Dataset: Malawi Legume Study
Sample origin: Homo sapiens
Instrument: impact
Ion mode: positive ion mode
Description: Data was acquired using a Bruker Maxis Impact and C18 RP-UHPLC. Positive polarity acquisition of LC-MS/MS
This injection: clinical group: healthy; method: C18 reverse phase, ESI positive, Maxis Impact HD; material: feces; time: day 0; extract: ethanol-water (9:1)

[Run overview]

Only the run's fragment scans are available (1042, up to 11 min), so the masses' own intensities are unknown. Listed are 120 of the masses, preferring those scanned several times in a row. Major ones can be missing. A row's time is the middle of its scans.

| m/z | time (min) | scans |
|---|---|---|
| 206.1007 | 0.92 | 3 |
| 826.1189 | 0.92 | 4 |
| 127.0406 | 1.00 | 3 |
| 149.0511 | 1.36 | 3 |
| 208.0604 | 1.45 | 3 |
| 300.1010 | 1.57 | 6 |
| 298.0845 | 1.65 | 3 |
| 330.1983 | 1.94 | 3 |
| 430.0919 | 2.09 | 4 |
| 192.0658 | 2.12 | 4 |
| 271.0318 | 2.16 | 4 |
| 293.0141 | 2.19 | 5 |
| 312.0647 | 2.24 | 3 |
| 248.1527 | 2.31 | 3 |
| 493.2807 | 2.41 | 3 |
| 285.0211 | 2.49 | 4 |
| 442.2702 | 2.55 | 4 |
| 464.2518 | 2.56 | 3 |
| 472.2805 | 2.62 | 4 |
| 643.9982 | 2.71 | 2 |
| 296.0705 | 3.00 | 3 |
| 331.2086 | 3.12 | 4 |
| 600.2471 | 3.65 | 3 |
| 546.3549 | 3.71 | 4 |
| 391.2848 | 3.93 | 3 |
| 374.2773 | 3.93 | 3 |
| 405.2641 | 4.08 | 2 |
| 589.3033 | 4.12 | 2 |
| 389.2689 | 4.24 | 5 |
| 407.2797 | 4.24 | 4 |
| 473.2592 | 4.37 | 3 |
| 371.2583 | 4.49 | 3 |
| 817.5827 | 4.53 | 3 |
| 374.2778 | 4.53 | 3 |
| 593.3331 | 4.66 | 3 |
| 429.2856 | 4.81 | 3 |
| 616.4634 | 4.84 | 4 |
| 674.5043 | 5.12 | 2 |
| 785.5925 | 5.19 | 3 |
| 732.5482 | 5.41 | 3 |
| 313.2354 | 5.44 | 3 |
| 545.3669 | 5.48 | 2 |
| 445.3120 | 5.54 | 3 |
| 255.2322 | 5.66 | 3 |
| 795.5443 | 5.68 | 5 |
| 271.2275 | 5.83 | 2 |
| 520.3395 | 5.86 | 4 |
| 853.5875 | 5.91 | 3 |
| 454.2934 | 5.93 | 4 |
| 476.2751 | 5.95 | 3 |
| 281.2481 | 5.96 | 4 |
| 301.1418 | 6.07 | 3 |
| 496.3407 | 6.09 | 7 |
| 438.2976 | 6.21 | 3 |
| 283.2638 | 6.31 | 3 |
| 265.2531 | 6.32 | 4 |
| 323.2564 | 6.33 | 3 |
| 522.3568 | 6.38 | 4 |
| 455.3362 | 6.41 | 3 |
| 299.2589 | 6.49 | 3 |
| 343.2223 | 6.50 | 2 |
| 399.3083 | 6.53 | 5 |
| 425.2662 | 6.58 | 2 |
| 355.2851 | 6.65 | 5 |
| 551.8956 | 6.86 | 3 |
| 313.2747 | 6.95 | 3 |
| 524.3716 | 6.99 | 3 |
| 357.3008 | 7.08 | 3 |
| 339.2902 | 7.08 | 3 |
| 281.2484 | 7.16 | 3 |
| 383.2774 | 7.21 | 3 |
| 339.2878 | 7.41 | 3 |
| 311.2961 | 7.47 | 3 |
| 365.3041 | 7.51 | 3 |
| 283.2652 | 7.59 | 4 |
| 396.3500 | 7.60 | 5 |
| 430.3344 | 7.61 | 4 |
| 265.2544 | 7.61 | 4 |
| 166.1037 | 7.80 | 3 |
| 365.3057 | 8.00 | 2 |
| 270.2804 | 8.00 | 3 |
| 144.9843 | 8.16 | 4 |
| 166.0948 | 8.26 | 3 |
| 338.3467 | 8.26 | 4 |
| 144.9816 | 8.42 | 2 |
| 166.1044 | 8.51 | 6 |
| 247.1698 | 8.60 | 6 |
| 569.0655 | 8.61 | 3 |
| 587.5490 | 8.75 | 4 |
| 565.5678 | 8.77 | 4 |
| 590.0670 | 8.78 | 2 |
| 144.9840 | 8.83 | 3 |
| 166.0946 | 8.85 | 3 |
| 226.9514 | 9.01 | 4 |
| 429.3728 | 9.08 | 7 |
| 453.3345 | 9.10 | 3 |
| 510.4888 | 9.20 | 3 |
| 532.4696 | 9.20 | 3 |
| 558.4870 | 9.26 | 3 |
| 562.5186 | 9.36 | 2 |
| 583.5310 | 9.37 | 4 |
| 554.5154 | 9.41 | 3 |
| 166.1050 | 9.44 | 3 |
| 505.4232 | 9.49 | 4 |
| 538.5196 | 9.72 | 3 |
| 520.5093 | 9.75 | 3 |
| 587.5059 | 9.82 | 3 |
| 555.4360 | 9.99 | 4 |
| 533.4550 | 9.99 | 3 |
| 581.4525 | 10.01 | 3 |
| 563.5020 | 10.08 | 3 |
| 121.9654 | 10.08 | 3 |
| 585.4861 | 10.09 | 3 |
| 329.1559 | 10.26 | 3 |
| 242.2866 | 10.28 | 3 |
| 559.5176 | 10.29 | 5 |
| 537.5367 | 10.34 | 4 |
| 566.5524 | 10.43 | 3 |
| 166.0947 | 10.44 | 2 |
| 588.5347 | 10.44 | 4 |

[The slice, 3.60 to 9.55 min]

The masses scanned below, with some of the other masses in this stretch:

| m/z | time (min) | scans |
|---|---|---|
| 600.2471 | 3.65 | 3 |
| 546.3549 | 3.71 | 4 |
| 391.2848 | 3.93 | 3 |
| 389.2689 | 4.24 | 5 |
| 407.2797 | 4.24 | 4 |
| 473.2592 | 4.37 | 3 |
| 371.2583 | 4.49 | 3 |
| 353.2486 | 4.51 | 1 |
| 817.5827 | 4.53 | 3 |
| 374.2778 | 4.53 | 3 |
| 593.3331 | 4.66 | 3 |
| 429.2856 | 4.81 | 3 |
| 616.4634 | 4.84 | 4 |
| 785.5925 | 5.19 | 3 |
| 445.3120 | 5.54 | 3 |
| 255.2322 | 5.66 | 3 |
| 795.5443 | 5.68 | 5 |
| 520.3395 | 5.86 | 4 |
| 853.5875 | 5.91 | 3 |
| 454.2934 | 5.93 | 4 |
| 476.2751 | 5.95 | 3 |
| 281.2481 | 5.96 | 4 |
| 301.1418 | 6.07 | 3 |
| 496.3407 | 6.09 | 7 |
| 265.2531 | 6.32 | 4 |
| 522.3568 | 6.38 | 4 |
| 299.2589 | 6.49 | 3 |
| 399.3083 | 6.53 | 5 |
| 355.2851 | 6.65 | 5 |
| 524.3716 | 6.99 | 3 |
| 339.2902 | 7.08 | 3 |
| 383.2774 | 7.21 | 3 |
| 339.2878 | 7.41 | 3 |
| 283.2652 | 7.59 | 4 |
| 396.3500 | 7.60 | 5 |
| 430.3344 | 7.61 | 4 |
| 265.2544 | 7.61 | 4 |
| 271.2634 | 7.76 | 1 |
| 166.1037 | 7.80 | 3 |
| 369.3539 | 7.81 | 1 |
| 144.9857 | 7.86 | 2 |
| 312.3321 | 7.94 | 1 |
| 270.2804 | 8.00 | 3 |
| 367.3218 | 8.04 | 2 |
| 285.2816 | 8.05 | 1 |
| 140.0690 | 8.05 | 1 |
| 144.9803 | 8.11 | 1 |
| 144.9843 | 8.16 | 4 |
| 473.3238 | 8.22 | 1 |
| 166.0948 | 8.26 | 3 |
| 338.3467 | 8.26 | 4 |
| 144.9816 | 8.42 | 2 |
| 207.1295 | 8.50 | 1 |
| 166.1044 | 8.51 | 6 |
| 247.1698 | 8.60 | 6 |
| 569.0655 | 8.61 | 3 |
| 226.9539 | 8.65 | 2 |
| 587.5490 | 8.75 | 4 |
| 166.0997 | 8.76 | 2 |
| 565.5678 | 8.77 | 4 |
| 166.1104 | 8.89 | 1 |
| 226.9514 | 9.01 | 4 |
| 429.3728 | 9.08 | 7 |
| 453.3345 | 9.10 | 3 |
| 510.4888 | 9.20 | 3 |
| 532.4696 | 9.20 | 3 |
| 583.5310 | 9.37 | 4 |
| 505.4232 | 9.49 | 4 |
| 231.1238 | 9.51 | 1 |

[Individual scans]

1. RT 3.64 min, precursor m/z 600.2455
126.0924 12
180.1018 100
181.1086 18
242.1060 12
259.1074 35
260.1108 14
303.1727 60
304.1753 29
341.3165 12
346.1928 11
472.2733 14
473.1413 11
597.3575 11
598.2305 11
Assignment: Fragments with one fitting formula: 126.0924 C7H12NO+. Formula: undetermined. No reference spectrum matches.

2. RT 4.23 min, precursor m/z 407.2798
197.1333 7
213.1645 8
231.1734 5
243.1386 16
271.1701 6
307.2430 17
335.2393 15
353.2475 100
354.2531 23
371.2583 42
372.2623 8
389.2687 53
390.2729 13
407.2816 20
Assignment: Tentative: 3-alpha-7-beta-12-keto (C24H38O5, [M+H]+), CC(CCC(=O)O)C1CCC2C3C(O)CC4CC(O)CCC4(C)C3CC(=O)C12C, or a close isomer.
Fragment ions:
- 197.1333: C15H17+
- 213.1645: C16H21+
- 307.2430: C23H31+
- 335.2393: C24H31O+
- 353.2475: C24H33O2+
- 371.2583: C24H35O3+
- 389.2687: C24H37O4+
- 407.2816: precursor

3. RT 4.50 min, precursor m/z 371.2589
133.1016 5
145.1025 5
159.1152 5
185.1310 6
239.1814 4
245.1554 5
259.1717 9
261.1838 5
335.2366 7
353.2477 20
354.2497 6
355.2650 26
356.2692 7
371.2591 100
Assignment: Ion formula C24H35O3+; adduct and structure open.

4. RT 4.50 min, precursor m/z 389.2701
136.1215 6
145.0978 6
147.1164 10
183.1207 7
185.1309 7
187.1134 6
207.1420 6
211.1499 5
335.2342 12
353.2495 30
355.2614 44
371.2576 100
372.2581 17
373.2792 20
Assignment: This mass peaks at the same time as that of scan 2, and the two masses fit one molecule, C24H38O5, as [M+H]+ there and [M+H-H2O]+ here. The ion is then C24H37O4+.
Ranked candidates for C24H36O4 [M+H]+:
- 19% 3,12-Diketocholanic acid, CC(CCC(=O)O)C1CCC2C3CCC4CC(=O)CCC4(C)C3CC(=O)C12C
- 6% 3beta-Hydroxy-11-oxo-5beta-chol-8-en-24-oic Acid, CC(CCC(=O)O)C1CCC2C3=C(C(=O)CC21C)C1(C)CCC(O)CC1CC3
- 3% 3alpha-Hydroxy-15-oxo-5beta-chol-8-en-24-oic Acid, CC(CCC(=O)O)C1CC(=O)C2C3=C(CCC21C)C1(C)CCC(O)CC1CC3
- 3% 3,11-Dioxo-5beta-cholan-24-oic Acid, CC(CCC(=O)O)C1CCC2C3CCC4CC(=O)CCC4(C)C3C(=O)CC12C
- 3% 3beta-Hydroxy-7-oxochol-5-en-24-oic Acid, CC(CCC(=O)O)C1CCC2C3C(=O)C=C4CC(O)CCC4(C)C3CCC12C
- 66% something else
Fragment ions:
- 147.1164: C11H15+
- 353.2495: C24H33O2+
- 371.2576: C24H35O3+

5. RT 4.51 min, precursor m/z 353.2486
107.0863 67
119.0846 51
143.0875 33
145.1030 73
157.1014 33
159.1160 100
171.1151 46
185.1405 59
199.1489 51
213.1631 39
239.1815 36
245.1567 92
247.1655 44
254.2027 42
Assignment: Ion formula probably C24H33O2+.

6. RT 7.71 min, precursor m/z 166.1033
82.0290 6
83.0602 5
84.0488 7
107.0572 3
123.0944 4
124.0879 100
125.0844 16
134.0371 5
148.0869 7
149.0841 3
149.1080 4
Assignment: Formula: undetermined. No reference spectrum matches.

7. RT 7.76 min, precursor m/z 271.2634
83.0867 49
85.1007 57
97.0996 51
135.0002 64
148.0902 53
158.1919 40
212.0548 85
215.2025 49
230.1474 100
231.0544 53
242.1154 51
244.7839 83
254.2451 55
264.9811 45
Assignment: Ion formula C17H35O2+; adduct and structure open. A better scan would help confirm this.

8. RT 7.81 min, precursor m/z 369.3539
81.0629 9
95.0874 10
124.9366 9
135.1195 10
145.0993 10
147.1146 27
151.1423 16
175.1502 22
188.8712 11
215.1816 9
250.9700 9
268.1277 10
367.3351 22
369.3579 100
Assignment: Formula: undetermined. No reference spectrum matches.

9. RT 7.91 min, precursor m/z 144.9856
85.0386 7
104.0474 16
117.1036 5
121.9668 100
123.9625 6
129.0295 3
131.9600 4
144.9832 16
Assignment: Reads as inorganic or metal-containing ion. A better scan would help confirm this. Estimated probability 0.68.

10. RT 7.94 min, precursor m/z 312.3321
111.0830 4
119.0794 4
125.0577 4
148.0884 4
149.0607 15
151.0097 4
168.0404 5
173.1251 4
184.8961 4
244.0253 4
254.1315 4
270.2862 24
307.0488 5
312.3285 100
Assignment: Losses from the precursor: C3H6 to 270.2862. Formula: undetermined. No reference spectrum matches.

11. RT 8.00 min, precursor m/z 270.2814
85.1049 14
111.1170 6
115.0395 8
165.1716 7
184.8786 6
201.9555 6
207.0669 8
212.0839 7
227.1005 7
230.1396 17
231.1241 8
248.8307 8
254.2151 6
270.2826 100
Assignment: Formula: undetermined. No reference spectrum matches.

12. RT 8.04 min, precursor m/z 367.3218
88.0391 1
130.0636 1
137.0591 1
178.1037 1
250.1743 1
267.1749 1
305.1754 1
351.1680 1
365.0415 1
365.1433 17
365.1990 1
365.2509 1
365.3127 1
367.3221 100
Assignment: Ion formula probably C23H43O3+. A better scan would help confirm this.

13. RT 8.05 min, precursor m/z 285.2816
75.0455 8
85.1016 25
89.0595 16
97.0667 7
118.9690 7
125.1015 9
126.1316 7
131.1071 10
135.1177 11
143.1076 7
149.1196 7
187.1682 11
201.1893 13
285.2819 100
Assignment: Fragments with one fitting formula: 143.1076 C8H15O2+, 85.1016 C6H13+. Formula: undetermined. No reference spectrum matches.

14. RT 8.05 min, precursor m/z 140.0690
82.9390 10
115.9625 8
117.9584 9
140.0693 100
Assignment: Ion formula probably C5H11NNaO2+. A better scan would help confirm this.

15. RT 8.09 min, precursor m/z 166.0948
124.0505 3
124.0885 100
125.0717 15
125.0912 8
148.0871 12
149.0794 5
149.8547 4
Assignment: C8H12N3O+; most likely C8H11N3O as [M+H]+. No structure assigned.

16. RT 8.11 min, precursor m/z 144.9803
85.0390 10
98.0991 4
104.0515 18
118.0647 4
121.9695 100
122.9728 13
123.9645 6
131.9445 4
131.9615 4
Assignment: Reads as inorganic or metal-containing ion. Estimated probability 0.80.

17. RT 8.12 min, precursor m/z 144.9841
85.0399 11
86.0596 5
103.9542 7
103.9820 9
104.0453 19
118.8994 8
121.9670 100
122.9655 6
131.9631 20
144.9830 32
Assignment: Ion formula probably C5H2N2NaS+. A better scan would help confirm this. Some main peaks are unassigned, so the spectrum may be mixed.

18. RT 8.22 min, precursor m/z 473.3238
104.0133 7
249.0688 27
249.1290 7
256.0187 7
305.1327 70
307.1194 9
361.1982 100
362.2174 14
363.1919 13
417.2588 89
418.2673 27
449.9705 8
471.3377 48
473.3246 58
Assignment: Ion formula probably C29H45O5+. A better scan would help confirm this. Some main peaks are unassigned, so the spectrum may be mixed.

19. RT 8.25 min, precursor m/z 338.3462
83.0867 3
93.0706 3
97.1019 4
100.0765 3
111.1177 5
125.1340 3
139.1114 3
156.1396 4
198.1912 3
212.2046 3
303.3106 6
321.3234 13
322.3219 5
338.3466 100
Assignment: Losses from the precursor: H2O + NH3 to 303.3106. Fragments with one fitting formula: 111.1177 C8H15+, 100.0765 C5H10NO+, 97.1019 C7H13+, 93.0706 C7H9+. Formula: undetermined. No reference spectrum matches.

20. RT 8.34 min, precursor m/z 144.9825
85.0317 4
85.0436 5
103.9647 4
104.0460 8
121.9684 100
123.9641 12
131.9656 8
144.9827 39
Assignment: Reads as inorganic or metal-containing ion. Estimated probability 0.80.

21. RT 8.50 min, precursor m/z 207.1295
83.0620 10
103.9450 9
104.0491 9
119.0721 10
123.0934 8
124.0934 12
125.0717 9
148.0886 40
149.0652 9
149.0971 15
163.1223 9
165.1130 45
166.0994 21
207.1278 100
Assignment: Formula: undetermined. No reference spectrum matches.

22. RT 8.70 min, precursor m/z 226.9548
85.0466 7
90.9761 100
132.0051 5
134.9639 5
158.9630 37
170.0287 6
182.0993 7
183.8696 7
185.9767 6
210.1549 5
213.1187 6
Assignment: Reads as salt cluster ion (C3HO4F3Na3+). Estimated probability 0.97.

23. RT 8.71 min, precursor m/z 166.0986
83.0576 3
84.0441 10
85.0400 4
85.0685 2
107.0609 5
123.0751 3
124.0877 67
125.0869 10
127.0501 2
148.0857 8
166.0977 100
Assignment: C8H12N3O+; most likely C8H11N3O as [M+H]+. No structure assigned. A better scan would help confirm this. Estimated probability 0.71.
Ranked candidates for C8H11N3O [M+H]+:
- 6% N-(2,5-dimethylpyrimidin-4-yl)acetamide, CC(=O)Nc1nc(C)ncc1C (in silico)
- 3% CC(=O)Nc1cnc(C)nc1C (in silico)
- 3% CC(=O)Nc1nc(C)cnc1C (in silico)
- 88% something else
Fragment ions:
- 84.0441: C4H6NO+
- 85.0400: C3H5N2O+
- 107.0609: C6H7N2+
- 124.0877: C6H10N3+
- 166.0977: precursor

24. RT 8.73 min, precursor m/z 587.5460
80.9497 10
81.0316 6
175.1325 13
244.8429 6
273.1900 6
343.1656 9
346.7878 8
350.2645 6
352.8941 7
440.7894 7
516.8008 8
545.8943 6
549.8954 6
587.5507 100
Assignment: Ion formula probably C36H72N2NaO2+. Another ion of the same compound would help confirm this.

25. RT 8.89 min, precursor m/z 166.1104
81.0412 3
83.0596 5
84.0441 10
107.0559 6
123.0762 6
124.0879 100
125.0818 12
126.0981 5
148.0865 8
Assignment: Formula: undetermined. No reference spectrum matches.

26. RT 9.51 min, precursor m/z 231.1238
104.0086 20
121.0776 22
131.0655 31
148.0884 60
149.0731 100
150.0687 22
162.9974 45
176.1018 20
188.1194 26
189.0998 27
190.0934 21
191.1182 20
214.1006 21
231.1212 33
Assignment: Ion formula probably C12H15N4O+. This spectrum alone may not be enough to confirm it.

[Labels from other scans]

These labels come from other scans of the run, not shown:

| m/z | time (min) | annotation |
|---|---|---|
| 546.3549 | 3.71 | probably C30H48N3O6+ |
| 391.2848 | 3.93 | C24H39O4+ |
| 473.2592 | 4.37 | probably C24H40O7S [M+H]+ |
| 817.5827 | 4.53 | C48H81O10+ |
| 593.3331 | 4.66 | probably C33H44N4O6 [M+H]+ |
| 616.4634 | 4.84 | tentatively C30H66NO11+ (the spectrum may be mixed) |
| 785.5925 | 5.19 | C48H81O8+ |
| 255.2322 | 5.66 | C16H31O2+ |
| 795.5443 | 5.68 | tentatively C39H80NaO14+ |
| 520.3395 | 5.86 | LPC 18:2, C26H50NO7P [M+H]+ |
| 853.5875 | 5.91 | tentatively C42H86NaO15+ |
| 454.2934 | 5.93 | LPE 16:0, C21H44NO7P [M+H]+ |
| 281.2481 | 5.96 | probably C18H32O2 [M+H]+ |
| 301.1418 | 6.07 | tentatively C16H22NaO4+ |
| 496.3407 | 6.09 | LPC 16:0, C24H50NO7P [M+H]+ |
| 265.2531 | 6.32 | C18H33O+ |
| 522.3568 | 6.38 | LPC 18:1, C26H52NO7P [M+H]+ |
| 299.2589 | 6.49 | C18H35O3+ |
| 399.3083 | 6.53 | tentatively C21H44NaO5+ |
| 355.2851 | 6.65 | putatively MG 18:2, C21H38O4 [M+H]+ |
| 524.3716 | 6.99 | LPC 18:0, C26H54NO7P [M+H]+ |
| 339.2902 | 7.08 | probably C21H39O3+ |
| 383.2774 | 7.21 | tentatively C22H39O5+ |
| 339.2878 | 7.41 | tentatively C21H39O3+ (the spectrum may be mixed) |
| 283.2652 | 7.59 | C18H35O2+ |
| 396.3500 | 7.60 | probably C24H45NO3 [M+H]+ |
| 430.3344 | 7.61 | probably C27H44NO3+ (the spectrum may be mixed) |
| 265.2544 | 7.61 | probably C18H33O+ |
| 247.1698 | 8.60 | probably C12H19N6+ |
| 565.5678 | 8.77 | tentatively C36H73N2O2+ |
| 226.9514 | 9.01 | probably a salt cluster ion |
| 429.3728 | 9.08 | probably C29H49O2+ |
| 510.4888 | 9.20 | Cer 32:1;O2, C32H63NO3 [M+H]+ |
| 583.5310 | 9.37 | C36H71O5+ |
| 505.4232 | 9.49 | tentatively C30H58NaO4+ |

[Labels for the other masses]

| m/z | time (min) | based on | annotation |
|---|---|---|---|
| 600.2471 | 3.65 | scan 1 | unknown |
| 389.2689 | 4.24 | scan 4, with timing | probably [M+H-H2O]+ of the molecule that gives 407.2797 (tentatively 3-alpha-7-beta-12-keto or an isomer) |
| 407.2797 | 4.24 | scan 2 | tentatively 3-alpha-7-beta-12-keto or an isomer, C24H38O5 [M+H]+ |
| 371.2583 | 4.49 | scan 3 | probably C24H35O3+ |
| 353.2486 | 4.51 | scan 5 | tentatively C24H33O2+ |
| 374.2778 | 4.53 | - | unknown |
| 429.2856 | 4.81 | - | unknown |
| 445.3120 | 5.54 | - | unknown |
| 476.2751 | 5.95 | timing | probably [M+Na]+ of the molecule that gives 454.2934 (LPE 16:0) |
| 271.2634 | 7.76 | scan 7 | probably C17H35O2+ |
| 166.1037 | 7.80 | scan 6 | unknown |
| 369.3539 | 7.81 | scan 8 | unknown |
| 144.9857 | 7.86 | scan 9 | probably an inorganic or metal-containing ion |
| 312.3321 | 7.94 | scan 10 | unknown |
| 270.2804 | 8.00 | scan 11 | unknown |
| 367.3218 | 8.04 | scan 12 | tentatively C23H43O3+ |
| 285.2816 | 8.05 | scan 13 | unknown |
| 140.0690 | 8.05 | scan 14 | tentatively C5H11NNaO2+ |
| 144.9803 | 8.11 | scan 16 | probably an inorganic or metal-containing ion |
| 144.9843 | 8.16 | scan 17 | tentatively C5H2N2NaS+ (the spectrum may be mixed) |
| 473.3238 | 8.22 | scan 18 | tentatively C29H45O5+ (the spectrum may be mixed) |
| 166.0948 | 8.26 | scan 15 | probably C8H11N3O [M+H]+ |
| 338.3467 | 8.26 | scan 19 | unknown |
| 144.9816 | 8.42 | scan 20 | probably an inorganic or metal-containing ion |
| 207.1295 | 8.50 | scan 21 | unknown |
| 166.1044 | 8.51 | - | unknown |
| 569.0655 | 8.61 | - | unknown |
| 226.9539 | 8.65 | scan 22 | probably a salt cluster ion |
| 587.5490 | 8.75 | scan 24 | tentatively C36H72N2NaO2+ |
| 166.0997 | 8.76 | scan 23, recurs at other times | probably C8H11N3O [M+H]+ (perhaps background, or a peak's tail) |
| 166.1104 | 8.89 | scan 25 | unknown |
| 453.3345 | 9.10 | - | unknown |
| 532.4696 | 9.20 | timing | probably [M+Na]+ of the molecule that gives 510.4888 (Cer 32:1;O2) |
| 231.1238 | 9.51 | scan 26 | tentatively C12H15N4O+ |

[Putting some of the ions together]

- At 4.24 min, 2 masses probably come from one molecule, tentatively 3-alpha-7-beta-12-keto or an isomer (C24H38O5): 407.2797 [M+H]+ and 389.2689 [M+H-H2O]+.
- At 5.93 min, 2 masses probably come from one molecule, LPE 16:0 (C21H44NO7P): 454.2934 [M+H]+ and 476.2751 [M+Na]+.
- At 9.20 min, 2 masses probably come from one molecule, Cer 32:1;O2 (C32H63NO3): 510.4888 [M+H]+ and 532.4696 [M+Na]+.